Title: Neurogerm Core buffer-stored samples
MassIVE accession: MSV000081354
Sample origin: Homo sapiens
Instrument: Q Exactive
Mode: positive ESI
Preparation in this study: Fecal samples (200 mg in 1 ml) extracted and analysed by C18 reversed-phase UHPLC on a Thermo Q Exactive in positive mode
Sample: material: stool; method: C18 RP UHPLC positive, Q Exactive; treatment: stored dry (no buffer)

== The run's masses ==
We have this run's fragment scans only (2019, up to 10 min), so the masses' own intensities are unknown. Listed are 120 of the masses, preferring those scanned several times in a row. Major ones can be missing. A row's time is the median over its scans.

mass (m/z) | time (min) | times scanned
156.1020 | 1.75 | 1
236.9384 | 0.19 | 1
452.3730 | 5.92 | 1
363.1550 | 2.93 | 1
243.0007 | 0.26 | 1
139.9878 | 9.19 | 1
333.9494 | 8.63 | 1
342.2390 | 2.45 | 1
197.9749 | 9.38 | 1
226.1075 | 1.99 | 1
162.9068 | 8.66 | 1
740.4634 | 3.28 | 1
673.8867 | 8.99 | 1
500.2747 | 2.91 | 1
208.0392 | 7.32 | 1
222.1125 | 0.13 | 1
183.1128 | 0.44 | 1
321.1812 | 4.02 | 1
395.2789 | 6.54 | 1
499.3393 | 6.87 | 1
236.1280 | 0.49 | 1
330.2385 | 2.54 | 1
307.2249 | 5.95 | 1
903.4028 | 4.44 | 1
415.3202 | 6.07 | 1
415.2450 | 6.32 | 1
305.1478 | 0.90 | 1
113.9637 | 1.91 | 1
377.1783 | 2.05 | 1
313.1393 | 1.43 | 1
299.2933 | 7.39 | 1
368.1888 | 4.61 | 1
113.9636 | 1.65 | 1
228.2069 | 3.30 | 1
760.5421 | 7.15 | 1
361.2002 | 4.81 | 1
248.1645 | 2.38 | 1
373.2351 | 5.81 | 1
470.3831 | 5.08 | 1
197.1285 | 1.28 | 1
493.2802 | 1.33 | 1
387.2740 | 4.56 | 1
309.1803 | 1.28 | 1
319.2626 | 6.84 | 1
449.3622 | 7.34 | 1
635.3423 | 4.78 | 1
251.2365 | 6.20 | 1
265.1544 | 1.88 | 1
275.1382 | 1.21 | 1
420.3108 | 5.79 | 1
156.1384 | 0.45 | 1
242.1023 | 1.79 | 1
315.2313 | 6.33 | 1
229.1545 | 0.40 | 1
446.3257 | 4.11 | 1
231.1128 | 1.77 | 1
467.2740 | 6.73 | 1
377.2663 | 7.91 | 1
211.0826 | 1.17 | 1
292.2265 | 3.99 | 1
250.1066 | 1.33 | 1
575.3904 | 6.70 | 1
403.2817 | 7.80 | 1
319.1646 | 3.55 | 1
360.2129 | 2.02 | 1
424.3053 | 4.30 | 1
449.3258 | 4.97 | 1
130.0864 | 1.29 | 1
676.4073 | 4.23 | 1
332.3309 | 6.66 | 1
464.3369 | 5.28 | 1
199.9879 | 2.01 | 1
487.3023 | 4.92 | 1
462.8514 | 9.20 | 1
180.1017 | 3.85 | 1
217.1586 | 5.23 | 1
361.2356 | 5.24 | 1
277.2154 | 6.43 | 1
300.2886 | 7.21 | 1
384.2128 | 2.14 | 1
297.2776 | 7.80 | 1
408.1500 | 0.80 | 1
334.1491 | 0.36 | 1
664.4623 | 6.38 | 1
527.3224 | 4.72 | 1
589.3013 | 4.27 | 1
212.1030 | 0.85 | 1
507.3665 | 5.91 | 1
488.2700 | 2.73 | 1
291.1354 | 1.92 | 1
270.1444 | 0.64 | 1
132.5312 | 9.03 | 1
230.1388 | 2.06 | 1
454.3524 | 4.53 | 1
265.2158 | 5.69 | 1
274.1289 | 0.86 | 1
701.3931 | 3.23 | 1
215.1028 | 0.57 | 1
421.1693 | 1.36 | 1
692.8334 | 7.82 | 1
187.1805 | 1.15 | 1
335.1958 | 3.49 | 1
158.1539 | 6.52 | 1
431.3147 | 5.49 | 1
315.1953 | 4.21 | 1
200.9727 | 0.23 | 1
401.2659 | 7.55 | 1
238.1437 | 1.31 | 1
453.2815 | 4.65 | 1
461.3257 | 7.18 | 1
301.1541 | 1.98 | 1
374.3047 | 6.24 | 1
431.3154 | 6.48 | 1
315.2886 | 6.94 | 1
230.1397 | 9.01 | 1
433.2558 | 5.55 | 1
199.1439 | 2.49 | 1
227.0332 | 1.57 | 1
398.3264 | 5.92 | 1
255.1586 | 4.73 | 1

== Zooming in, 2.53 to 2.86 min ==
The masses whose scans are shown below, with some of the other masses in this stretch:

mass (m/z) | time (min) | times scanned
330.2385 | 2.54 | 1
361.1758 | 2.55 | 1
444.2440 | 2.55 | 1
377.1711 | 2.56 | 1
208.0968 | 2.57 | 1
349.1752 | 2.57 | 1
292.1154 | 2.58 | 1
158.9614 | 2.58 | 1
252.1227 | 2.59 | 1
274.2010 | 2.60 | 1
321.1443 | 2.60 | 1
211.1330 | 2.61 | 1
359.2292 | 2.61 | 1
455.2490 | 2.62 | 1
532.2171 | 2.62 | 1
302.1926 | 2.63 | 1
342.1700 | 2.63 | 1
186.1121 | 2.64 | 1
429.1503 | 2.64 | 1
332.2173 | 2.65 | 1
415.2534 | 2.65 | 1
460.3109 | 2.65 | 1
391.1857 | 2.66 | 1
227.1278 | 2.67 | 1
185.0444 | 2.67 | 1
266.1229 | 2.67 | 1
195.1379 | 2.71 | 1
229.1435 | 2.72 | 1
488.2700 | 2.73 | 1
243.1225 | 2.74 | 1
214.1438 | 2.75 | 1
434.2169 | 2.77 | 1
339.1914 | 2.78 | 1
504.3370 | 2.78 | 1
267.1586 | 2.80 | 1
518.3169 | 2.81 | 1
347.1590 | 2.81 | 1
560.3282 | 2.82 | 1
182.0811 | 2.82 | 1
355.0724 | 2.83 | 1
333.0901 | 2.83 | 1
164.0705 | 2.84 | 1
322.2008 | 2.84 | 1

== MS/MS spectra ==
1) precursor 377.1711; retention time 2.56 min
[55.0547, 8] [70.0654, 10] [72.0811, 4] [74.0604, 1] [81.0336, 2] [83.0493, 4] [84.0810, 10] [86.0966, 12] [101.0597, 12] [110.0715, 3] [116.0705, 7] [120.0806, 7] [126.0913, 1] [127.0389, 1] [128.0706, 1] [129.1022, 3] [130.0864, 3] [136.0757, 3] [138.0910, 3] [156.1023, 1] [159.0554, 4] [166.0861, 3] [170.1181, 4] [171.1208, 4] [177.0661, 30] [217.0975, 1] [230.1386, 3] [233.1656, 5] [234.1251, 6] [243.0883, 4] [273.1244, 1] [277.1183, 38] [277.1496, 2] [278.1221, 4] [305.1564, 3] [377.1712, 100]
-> Ranked ion formulas (unconfirmed): C19H25N2O6+, score 0.16. Small ions: 170.1181 C9H16NO2+, 130.0864 C6H12NO2+, 120.0806 C8H10N+, 116.0705 C5H10NO2+, 86.0966 C5H12N+, 84.0810 C5H10N+, 83.0493 C5H7O+, 72.0811 C4H10N+, 70.0654 C4H8N+, 55.0547 C4H7+. Often a marker: 120.0806 (phenylalanine immonium), 86.0966 (leucine or isoleucine immonium), 84.0810 (lysine or pipecolate immonium); isomers are possible.

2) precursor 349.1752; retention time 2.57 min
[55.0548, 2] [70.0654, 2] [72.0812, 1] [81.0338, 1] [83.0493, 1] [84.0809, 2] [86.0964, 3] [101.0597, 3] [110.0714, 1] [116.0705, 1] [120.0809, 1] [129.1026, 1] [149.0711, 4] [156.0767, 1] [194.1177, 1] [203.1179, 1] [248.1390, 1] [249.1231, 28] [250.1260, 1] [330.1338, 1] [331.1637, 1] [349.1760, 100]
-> Tentative composition C18H25N2O5+. This ion alone may not settle the call.
Peaks:
- 55.0548 C4H7+
- 70.0654 C4H8N+
- 83.0493 C5H7O+
- 84.0809 C5H10N+
- 86.0964 C5H12N+
- 101.0597 C5H9O2+
- 116.0705 C5H10NO2+
- 149.0711 C8H9N2O+
- 203.1179 C12H15N2O+
- 249.1231 C13H17N2O3+
- 349.1760 C18H25N2O5+ precursor

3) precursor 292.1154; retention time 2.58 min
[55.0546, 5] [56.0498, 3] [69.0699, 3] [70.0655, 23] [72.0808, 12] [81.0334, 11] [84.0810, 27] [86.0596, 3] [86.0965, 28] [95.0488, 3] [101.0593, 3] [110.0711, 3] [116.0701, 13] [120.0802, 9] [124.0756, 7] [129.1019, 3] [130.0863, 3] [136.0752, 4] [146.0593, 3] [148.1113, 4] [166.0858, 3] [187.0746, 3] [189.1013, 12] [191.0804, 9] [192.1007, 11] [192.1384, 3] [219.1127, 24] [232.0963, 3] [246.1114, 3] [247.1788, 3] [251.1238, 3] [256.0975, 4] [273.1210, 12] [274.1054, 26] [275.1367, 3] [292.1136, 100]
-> Ranked ion formulas (unconfirmed): C13H19NNaO5+, score 0.11. Neutral losses: H2O to 274.1054, CH2O2 to 246.1114. Small ions: 148.1113 C10H14N+, 120.0802 C8H10N+, 116.0701 C5H10NO2+, 110.0711 C5H8N3+, 86.0965 C5H12N+, 86.0596 C4H8NO+, 84.0810 C5H10N+, 72.0808 C4H10N+, 70.0655 C4H8N+, 69.0699 C5H9+, 56.0498 C3H6N+, 55.0546 C4H7+. Often a marker: 120.0802 (phenylalanine immonium), 86.0965 (leucine or isoleucine immonium), 84.0810 (lysine or pipecolate immonium); isomers are possible.

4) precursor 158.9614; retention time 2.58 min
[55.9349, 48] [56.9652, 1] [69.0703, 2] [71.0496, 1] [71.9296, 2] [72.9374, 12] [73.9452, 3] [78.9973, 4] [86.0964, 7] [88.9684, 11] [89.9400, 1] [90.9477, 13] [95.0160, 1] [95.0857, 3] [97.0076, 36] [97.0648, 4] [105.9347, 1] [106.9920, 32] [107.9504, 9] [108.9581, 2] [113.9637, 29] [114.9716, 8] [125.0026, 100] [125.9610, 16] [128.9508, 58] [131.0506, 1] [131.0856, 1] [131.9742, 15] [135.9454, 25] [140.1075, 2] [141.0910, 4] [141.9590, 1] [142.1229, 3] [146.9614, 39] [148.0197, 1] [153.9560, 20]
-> Reads as salt cluster ion.

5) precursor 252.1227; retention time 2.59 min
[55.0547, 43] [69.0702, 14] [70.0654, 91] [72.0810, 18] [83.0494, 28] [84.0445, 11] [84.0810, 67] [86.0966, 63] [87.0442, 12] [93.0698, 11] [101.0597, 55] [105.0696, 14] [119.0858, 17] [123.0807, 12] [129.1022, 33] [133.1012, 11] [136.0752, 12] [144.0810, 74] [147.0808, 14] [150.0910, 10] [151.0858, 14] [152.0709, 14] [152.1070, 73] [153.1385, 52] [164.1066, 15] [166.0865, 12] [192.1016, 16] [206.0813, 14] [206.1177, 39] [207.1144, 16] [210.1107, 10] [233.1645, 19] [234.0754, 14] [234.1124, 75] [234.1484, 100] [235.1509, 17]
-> Ion C13H18NO4+, likely [M+H]+ of C13H17NO4; structure open.
Peaks:
- 55.0547 C4H7+
- 69.0702 C5H9+
- 70.0654 C4H8N+
- 72.0810 C4H10N+
- 83.0494 C5H7O+
- 84.0445 C4H6NO+
- 84.0810 C5H10N+
- 86.0966 C5H12N+
- 87.0442 C4H7O2+
- 93.0698 C7H9+
- 101.0597 C5H9O2+
- 105.0696 C8H9+
- 119.0858 C9H11+
- 123.0807 C8H11O+
- 133.1012 C10H13+
- 136.0752 C8H10NO+
- 144.0810 C10H10N+
- 147.0808 C10H11O+
- 150.0910 C9H12NO+
- 152.0709 C8H10NO2+
- 152.1070 C9H14NO+
- 164.1066 C10H14NO+ (C3H4O3 lost)
- 166.0865 C9H12NO2+ (C4H6O2 lost)
- 192.1016 C11H14NO2+ (C2H4O2 lost)
- 206.0813 C11H12NO3+ (C2H6O lost)
- 206.1177 C12H16NO2+ (CH2O2 lost)
- 234.1124 C13H16NO3+ (H2O lost)

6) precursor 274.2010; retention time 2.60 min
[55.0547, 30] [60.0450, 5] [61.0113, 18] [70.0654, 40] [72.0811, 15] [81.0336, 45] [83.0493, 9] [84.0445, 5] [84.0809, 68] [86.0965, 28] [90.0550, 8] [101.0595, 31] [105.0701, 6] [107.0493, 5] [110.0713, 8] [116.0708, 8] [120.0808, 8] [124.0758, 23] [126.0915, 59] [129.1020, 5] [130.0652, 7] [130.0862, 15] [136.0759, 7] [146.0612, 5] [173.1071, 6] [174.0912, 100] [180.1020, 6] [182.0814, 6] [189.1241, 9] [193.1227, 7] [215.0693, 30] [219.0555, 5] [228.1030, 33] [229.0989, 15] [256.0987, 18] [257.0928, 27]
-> Tentative composition C14H28NO4+.
Peaks:
- 55.0547 C4H7+
- 60.0450 C2H6NO+
- 70.0654 C4H8N+
- 72.0811 C4H10N+
- 81.0336 C5H5O+
- 83.0493 C5H7O+
- 84.0445 C4H6NO+
- 84.0809 C5H10N+
- 86.0965 C5H12N+
- 90.0550 C3H8NO2+
- 101.0595 C5H9O2+
- 105.0701 C8H9+
- 107.0493 C7H7O+
- 116.0708 C5H10NO2+
- 120.0808 C8H10N+
- 124.0758 C7H10NO+
- 126.0915 C7H12NO+
- 130.0652 C9H8N+
- 130.0862 C6H12NO2+
- 136.0759 C8H10NO+
- 193.1227 C12H17O2+

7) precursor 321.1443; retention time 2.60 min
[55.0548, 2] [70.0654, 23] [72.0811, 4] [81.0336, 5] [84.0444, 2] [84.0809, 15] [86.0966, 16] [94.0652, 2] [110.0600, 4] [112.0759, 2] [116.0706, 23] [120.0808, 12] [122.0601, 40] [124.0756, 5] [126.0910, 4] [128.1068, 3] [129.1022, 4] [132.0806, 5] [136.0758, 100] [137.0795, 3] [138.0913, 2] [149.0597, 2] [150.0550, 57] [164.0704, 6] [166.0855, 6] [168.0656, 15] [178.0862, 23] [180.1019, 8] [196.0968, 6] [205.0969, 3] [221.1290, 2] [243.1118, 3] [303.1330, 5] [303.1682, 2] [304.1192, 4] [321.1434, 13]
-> Tentative composition C16H21N2O5+.
Peaks:
- 70.0654 C4H8N+
- 72.0811 C4H10N+
- 81.0336 C5H5O+
- 84.0809 C5H10N+
- 86.0966 C5H12N+
- 116.0706 C5H10NO2+
- 120.0808 C8H10N+
- 122.0601 C7H8NO+
- 124.0756 C7H10NO+
- 132.0806 C9H10N+
- 136.0758 C8H10NO+
- 150.0550 C8H8NO2+
- 164.0704 C9H10NO2+
- 166.0855 C9H12NO2+
- 168.0656 C8H10NO3+
- 178.0862 C10H12NO2+
- 180.1019 C10H14NO2+
- 196.0968 C10H14NO3+
- 303.1330 C16H19N2O4+ (H2O lost)
- 321.1434 C16H21N2O5+ precursor
Chance of each structure for C16H20N2O5 [M+H]+:
- 0.07 CC1=C(O)C(=CO)C(CO)=CN1Cc1cnc(C)c(O)c1CO
- 0.04 Cc1ncc(Cc2nc(C)c(O)c(CO)c2CO)c(CO)c1O
- 0.04 Cc1ncc(CO)c(Cc2nc(C)c(O)c(CO)c2CO)c1O
- 0.03 CC1=C(O)C(=CO)C(CO)=CN1Cc1c(CO)cnc(C)c1O
- 0.82 none of these

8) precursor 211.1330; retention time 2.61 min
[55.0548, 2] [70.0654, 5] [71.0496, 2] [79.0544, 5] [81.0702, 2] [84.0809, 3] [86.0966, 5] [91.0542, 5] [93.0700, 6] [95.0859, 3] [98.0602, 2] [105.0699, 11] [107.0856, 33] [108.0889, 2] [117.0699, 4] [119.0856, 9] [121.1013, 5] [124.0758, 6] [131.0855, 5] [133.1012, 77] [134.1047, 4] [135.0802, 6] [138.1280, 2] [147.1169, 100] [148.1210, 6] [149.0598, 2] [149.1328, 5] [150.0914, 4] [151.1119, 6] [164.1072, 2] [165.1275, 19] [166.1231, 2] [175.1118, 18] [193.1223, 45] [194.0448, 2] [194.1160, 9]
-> Tentatively the lipid FA 12:3;O (C12H18O3, [M+H]+).
Peaks:
- 79.0544 C6H7+
- 91.0542 C7H7+
- 93.0700 C7H9+
- 105.0699 C8H9+
- 107.0856 C8H11+
- 119.0856 C9H11+ (C3H8O3 lost)
- 121.1013 C9H13+ (C3H6O3 lost)
- 131.0855 C10H11+
- 133.1012 C10H13+ (C2H6O3 lost)
- 135.0802 C9H11O+ (C3H8O2 lost)
- 147.1169 C11H15+ (CH2O2 + H2O lost)
- 149.1328 C11H17+ (CH2O3 lost)
- 151.1119 C10H15O+ (C2H4O2 lost)
- 165.1275 C11H17O+ (CH2O2 lost)
- 175.1118 C12H15O+ (2 H2O lost)
- 193.1223 C12H17O2+ (H2O lost)

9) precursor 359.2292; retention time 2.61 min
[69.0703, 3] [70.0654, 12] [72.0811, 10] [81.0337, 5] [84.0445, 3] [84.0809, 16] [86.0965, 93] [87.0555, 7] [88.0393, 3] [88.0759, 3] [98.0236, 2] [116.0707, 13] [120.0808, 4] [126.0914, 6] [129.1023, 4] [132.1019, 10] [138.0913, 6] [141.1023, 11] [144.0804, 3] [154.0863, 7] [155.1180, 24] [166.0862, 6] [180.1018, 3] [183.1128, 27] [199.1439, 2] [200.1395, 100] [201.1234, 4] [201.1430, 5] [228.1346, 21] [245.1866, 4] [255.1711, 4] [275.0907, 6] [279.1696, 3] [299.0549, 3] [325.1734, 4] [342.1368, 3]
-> [M+H]+ of C16H30N4O5; a weak lead is Asn-Leu-Ile, CCC(C)C(NC(=O)C(CC(C)C)NC(=O)C(N)CC(N)=O)C(=O)O or something close to it. Likely class: Polypeptides.
Peaks:
- 70.0654 C4H8N+
- 72.0811 C4H10N+
- 81.0337 C5H5O+
- 84.0809 C5H10N+
- 86.0965 C5H12N+
- 87.0555 C3H7N2O+
- 116.0707 C5H10NO2+
- 126.0914 C7H12NO+
- 132.1019 C6H14NO2+
- 138.0913 C8H12NO+
- 141.1023 C7H13N2O+
- 154.0863 C8H12NO2+
- 155.1180 C8H15N2O+
- 166.0862 C9H12NO2+
- 183.1128 C9H15N2O2+
- 200.1395 C9H18N3O2+
- 201.1234 C9H17N2O3+
- 228.1346 C10H18N3O3+
- 245.1866 C12H25N2O3+

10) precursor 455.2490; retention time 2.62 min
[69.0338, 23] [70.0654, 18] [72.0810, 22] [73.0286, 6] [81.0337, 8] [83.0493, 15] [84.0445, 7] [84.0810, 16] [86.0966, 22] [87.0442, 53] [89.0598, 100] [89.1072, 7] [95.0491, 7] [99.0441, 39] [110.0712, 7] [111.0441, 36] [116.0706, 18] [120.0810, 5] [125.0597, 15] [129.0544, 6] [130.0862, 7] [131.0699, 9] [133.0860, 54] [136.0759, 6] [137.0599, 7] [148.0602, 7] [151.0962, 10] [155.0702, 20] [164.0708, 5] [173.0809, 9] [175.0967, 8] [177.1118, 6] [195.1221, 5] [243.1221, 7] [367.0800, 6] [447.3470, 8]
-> Ranked ion formulas (unconfirmed): C21H35N4O7+, score 0.17. Small ions: 136.0759 C8H10NO+, 120.0810 C8H10N+, 116.0706 C5H10NO2+, 99.0441 C5H7O2+, 89.1072 C4H13N2+, 89.0598 C4H9O2+, 87.0442 C4H7O2+, 86.0966 C5H12N+, 84.0810 C5H10N+, 84.0445 C4H6NO+, 83.0493 C5H7O+, 81.0337 C5H5O+, 73.0286 C3H5O2+, 72.0810 C4H10N+, 70.0654 C4H8N+, 69.0338 C4H5O+. Often a marker: 89.0598 (polyethylene glycol unit), 86.0966 (leucine or isoleucine immonium), 84.0810 (lysine or pipecolate immonium); isomers are possible.

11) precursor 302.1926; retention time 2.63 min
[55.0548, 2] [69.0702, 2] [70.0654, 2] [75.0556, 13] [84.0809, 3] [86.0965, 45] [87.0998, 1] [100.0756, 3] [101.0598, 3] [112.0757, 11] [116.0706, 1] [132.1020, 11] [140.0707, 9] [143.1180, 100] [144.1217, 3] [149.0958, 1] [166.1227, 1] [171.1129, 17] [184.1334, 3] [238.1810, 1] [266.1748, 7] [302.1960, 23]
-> Small ions: 132.1020 C6H14NO2+, 86.0965 C5H12N+, 75.0556 C2H7N2O+. Often a marker: 86.0965 (leucine or isoleucine immonium); isomers are possible.

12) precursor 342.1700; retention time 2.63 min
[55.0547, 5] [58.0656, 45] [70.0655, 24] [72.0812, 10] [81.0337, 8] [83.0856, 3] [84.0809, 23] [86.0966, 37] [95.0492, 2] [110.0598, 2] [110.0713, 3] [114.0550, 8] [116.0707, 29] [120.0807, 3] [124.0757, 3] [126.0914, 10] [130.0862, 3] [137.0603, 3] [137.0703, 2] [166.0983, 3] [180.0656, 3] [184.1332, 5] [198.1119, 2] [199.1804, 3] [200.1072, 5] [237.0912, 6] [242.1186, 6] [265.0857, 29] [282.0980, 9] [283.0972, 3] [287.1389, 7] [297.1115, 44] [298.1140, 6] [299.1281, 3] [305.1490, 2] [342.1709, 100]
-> Ion C20H24NO4+, likely [M]+ of C20H24NO4; structure open.
Peaks:
- 55.0547 C4H7+
- 58.0656 C3H8N+
- 70.0655 C4H8N+
- 72.0812 C4H10N+
- 81.0337 C5H5O+
- 83.0856 C6H11+
- 84.0809 C5H10N+
- 86.0966 C5H12N+
- 95.0492 C6H7O+
- 110.0598 C6H8NO+
- 114.0550 C5H8NO2+
- 116.0707 C5H10NO2+
- 120.0807 C8H10N+
- 124.0757 C7H10NO+
- 126.0914 C7H12NO+
- 130.0862 C6H12NO2+
- 137.0603 C8H9O2+
- 180.0656 C9H10NO3+
- 184.1332 C10H18NO2+
- 198.1119 C10H16NO3+
- 200.1072 C13H14NO+
- 237.0912 C16H13O2+
- 242.1186 C15H16NO2+
- 265.0857 C17H13O3+
- 283.0972 C17H15O4+ (C3H9N lost)
- 297.1115 C18H17O4+ (C2H7N lost)
- 299.1281 C18H19O4+ (C2H5N lost)
- 342.1709 C20H24NO4+ precursor
Chance of each structure:
- 0.11 Magnoflorine, COc1cc2c3c(c1[O-])-c1c(ccc(OC)c1O)CC3[N+](C)(C)CC2 as [M]+
- 0.07 COc1cc2c(cc1O)CC1c3c(cc(O)c(OC)c3-2)CC[N+]1(C)C as [M]+
- 0.06 CCN1CCc2cc(OC)c(O)c3c2C1Cc1cc(O)c(OC)cc1-3 as [M+H]+
- 0.05 COc1ccc2c(c1O)-c1c(OC)c(O)cc3c1C(C2)[N+](C)(C)CC3 as [M]+
- 0.04 COc1cc2c3c(c1O)-c1c(ccc(O)c1OC)CC3[N+](C)(C)CC2 as [M]+
- 0.67 none of these

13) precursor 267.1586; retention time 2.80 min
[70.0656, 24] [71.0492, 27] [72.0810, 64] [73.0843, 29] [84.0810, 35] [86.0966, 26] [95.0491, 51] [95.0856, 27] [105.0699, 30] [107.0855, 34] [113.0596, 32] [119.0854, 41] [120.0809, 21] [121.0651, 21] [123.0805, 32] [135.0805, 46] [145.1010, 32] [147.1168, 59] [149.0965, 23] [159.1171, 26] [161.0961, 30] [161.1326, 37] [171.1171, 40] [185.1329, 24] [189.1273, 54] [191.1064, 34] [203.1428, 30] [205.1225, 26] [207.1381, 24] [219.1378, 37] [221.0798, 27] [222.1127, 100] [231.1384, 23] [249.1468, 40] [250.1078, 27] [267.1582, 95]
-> Neutral losses: 2 H2O to 231.1384, C2H4O2 to 207.1381, CH2O2 + H2O to 203.1428. Small ions: 161.1326 C12H17+, 159.1171 C12H15+, 149.0965 C10H13O+, 147.1168 C11H15+, 145.1010 C11H13+, 123.0805 C8H11O+, 121.0651 C8H9O+, 120.0809 C8H10N+, 119.0854 C9H11+, 107.0855 C8H11+, 105.0699 C8H9+, 95.0856 C7H11+, 86.0966 C5H12N+, 84.0810 C5H10N+, 72.0810 C4H10N+, 70.0656 C4H8N+. Often a marker: 120.0809 (phenylalanine immonium), 86.0966 (leucine or isoleucine immonium), 84.0810 (lysine or pipecolate immonium); isomers are possible.

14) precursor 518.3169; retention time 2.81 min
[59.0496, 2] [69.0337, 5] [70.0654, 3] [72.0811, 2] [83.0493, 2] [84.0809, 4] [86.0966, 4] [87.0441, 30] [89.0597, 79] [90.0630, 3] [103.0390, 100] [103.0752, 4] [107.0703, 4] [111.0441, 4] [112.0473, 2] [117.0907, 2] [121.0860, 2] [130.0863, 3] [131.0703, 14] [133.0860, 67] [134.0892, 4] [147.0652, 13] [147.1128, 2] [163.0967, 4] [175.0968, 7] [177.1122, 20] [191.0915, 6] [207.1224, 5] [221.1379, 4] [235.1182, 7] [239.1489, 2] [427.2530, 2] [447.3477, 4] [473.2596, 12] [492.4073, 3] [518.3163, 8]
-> Ion C22H48NO12+, likely [M+NH4]+ of C22H44O12; structure open.
Peaks:
- 69.0337 C4H5O+
- 87.0441 C4H7O2+
- 89.0597 C4H9O2+
- 103.0390 C4H7O3+
- 131.0703 C6H11O3+
- 133.0860 C6H13O3+
- 147.0652 C6H11O4+
- 175.0968 C8H15O4+
- 177.1122 C8H17O4+
- 191.0915 C8H15O5+
- 207.1224 C9H19O5+
- 235.1182 C10H19O6+
- 473.2596 C20H41O12+ (C2H7N lost)
- 518.3163 C22H48NO12+ precursor
Chance of each structure for C22H44O12 [M+NH4]+:
- 0.20 CCOC(=O)COCCOCCOCCOCCOCCOCCOCCOCCOCCO (in silico)
- 0.03 COC(=O)CCOCCOCCOCCOCCOCCOCCOCCOCCOCCO
- 0.77 none of these

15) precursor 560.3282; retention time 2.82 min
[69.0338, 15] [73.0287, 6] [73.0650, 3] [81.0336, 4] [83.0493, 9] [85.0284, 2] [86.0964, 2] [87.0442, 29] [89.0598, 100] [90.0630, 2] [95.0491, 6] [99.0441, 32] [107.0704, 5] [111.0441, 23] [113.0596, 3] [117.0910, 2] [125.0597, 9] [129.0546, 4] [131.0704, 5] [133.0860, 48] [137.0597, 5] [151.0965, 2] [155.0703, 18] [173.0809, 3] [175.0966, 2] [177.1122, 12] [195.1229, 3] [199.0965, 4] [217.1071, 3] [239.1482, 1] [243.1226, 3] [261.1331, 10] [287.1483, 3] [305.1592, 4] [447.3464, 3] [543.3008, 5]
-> Ion C24H50NO13+, likely [M+NH4]+ of C24H46O13; structure open.
Peaks:
- 69.0338 C4H5O+
- 73.0287 C3H5O2+
- 81.0336 C5H5O+
- 83.0493 C5H7O+
- 87.0442 C4H7O2+
- 89.0598 C4H9O2+
- 95.0491 C6H7O+
- 99.0441 C5H7O2+
- 107.0704 C4H11O3+
- 111.0441 C6H7O2+
- 125.0597 C7H9O2+
- 129.0546 C6H9O3+
- 131.0704 C6H11O3+
- 133.0860 C6H13O3+
- 137.0597 C8H9O2+
- 155.0703 C8H11O3+
- 177.1122 C8H17O4+
- 199.0965 C10H15O4+
- 261.1331 C12H21O6+
- 305.1592 C14H25O7+
- 543.3008 C24H47O13+ (NH3 lost)

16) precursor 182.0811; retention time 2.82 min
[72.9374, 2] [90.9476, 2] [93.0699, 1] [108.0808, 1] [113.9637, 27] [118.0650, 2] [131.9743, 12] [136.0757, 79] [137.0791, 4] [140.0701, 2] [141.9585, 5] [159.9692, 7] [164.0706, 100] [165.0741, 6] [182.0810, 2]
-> Ion C9H12NO3+, likely [M+H]+ of C9H11NO3; structure open.
Peaks:
- 136.0757 C8H10NO+ (CH2O2 lost)
- 164.0706 C9H10NO2+ (H2O lost)
- 182.0810 C9H12NO3+ precursor

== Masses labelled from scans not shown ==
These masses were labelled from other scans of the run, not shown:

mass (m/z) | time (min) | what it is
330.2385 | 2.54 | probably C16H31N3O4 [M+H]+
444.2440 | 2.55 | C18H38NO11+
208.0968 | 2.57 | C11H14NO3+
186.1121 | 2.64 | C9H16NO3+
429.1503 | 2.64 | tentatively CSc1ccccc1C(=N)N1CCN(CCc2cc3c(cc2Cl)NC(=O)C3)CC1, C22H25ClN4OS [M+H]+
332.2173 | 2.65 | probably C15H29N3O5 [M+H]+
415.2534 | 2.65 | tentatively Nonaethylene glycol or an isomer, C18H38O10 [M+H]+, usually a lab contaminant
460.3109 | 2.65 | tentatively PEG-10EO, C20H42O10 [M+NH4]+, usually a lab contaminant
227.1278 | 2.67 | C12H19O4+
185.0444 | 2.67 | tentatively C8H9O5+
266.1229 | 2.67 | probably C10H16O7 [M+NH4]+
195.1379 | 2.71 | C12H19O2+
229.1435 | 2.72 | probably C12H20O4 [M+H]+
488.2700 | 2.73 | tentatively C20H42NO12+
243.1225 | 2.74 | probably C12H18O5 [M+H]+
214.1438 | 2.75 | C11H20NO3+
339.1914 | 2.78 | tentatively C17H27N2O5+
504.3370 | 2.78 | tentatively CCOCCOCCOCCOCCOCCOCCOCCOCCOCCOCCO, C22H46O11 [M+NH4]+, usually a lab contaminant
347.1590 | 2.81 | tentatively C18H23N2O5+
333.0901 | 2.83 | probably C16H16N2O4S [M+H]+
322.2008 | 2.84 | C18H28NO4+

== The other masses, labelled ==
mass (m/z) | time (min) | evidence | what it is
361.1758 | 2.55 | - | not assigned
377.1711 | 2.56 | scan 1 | not assigned
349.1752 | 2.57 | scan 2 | tentatively C18H25N2O5+
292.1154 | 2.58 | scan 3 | not assigned
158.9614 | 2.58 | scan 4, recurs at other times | probably a salt cluster ion (perhaps background, or a peak's tail)
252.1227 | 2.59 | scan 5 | probably C13H17NO4 [M+H]+
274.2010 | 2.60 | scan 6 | tentatively C14H28NO4+
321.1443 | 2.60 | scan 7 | tentatively C16H21N2O5+
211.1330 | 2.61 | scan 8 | tentatively FA 12:3;O, C12H18O3 [M+H]+
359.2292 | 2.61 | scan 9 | tentatively Asn-Leu-Ile or an isomer, C16H30N4O5 [M+H]+
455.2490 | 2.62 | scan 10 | not assigned
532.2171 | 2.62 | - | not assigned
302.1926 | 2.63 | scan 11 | not assigned
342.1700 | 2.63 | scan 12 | probably C20H24NO4 [M]+
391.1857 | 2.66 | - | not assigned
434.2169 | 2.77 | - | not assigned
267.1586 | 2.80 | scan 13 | not assigned
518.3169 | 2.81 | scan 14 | probably C22H44O12 [M+NH4]+, in a PEG-type series, so probably a contaminant
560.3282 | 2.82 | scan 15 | probably C24H46O13 [M+NH4]+, in a PEG-type series, so probably a contaminant
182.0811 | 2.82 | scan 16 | probably C9H11NO3 [M+H]+
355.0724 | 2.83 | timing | probably [M+Na]+ of the molecule that gives 333.0901 (C16H16N2O4S)
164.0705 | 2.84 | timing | probably [M+H-H2O]+ of the molecule that gives 182.0811 (C9H11NO3)

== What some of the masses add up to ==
- At 2.82 min, 2 masses probably come from one molecule, C9H11NO3: 182.0811 [M+H]+ and 164.0705 [M+H-H2O]+.
- At 2.83 min, 2 masses probably come from one molecule, C16H16N2O4S: 333.0901 [M+H]+ and 355.0724 [M+Na]+.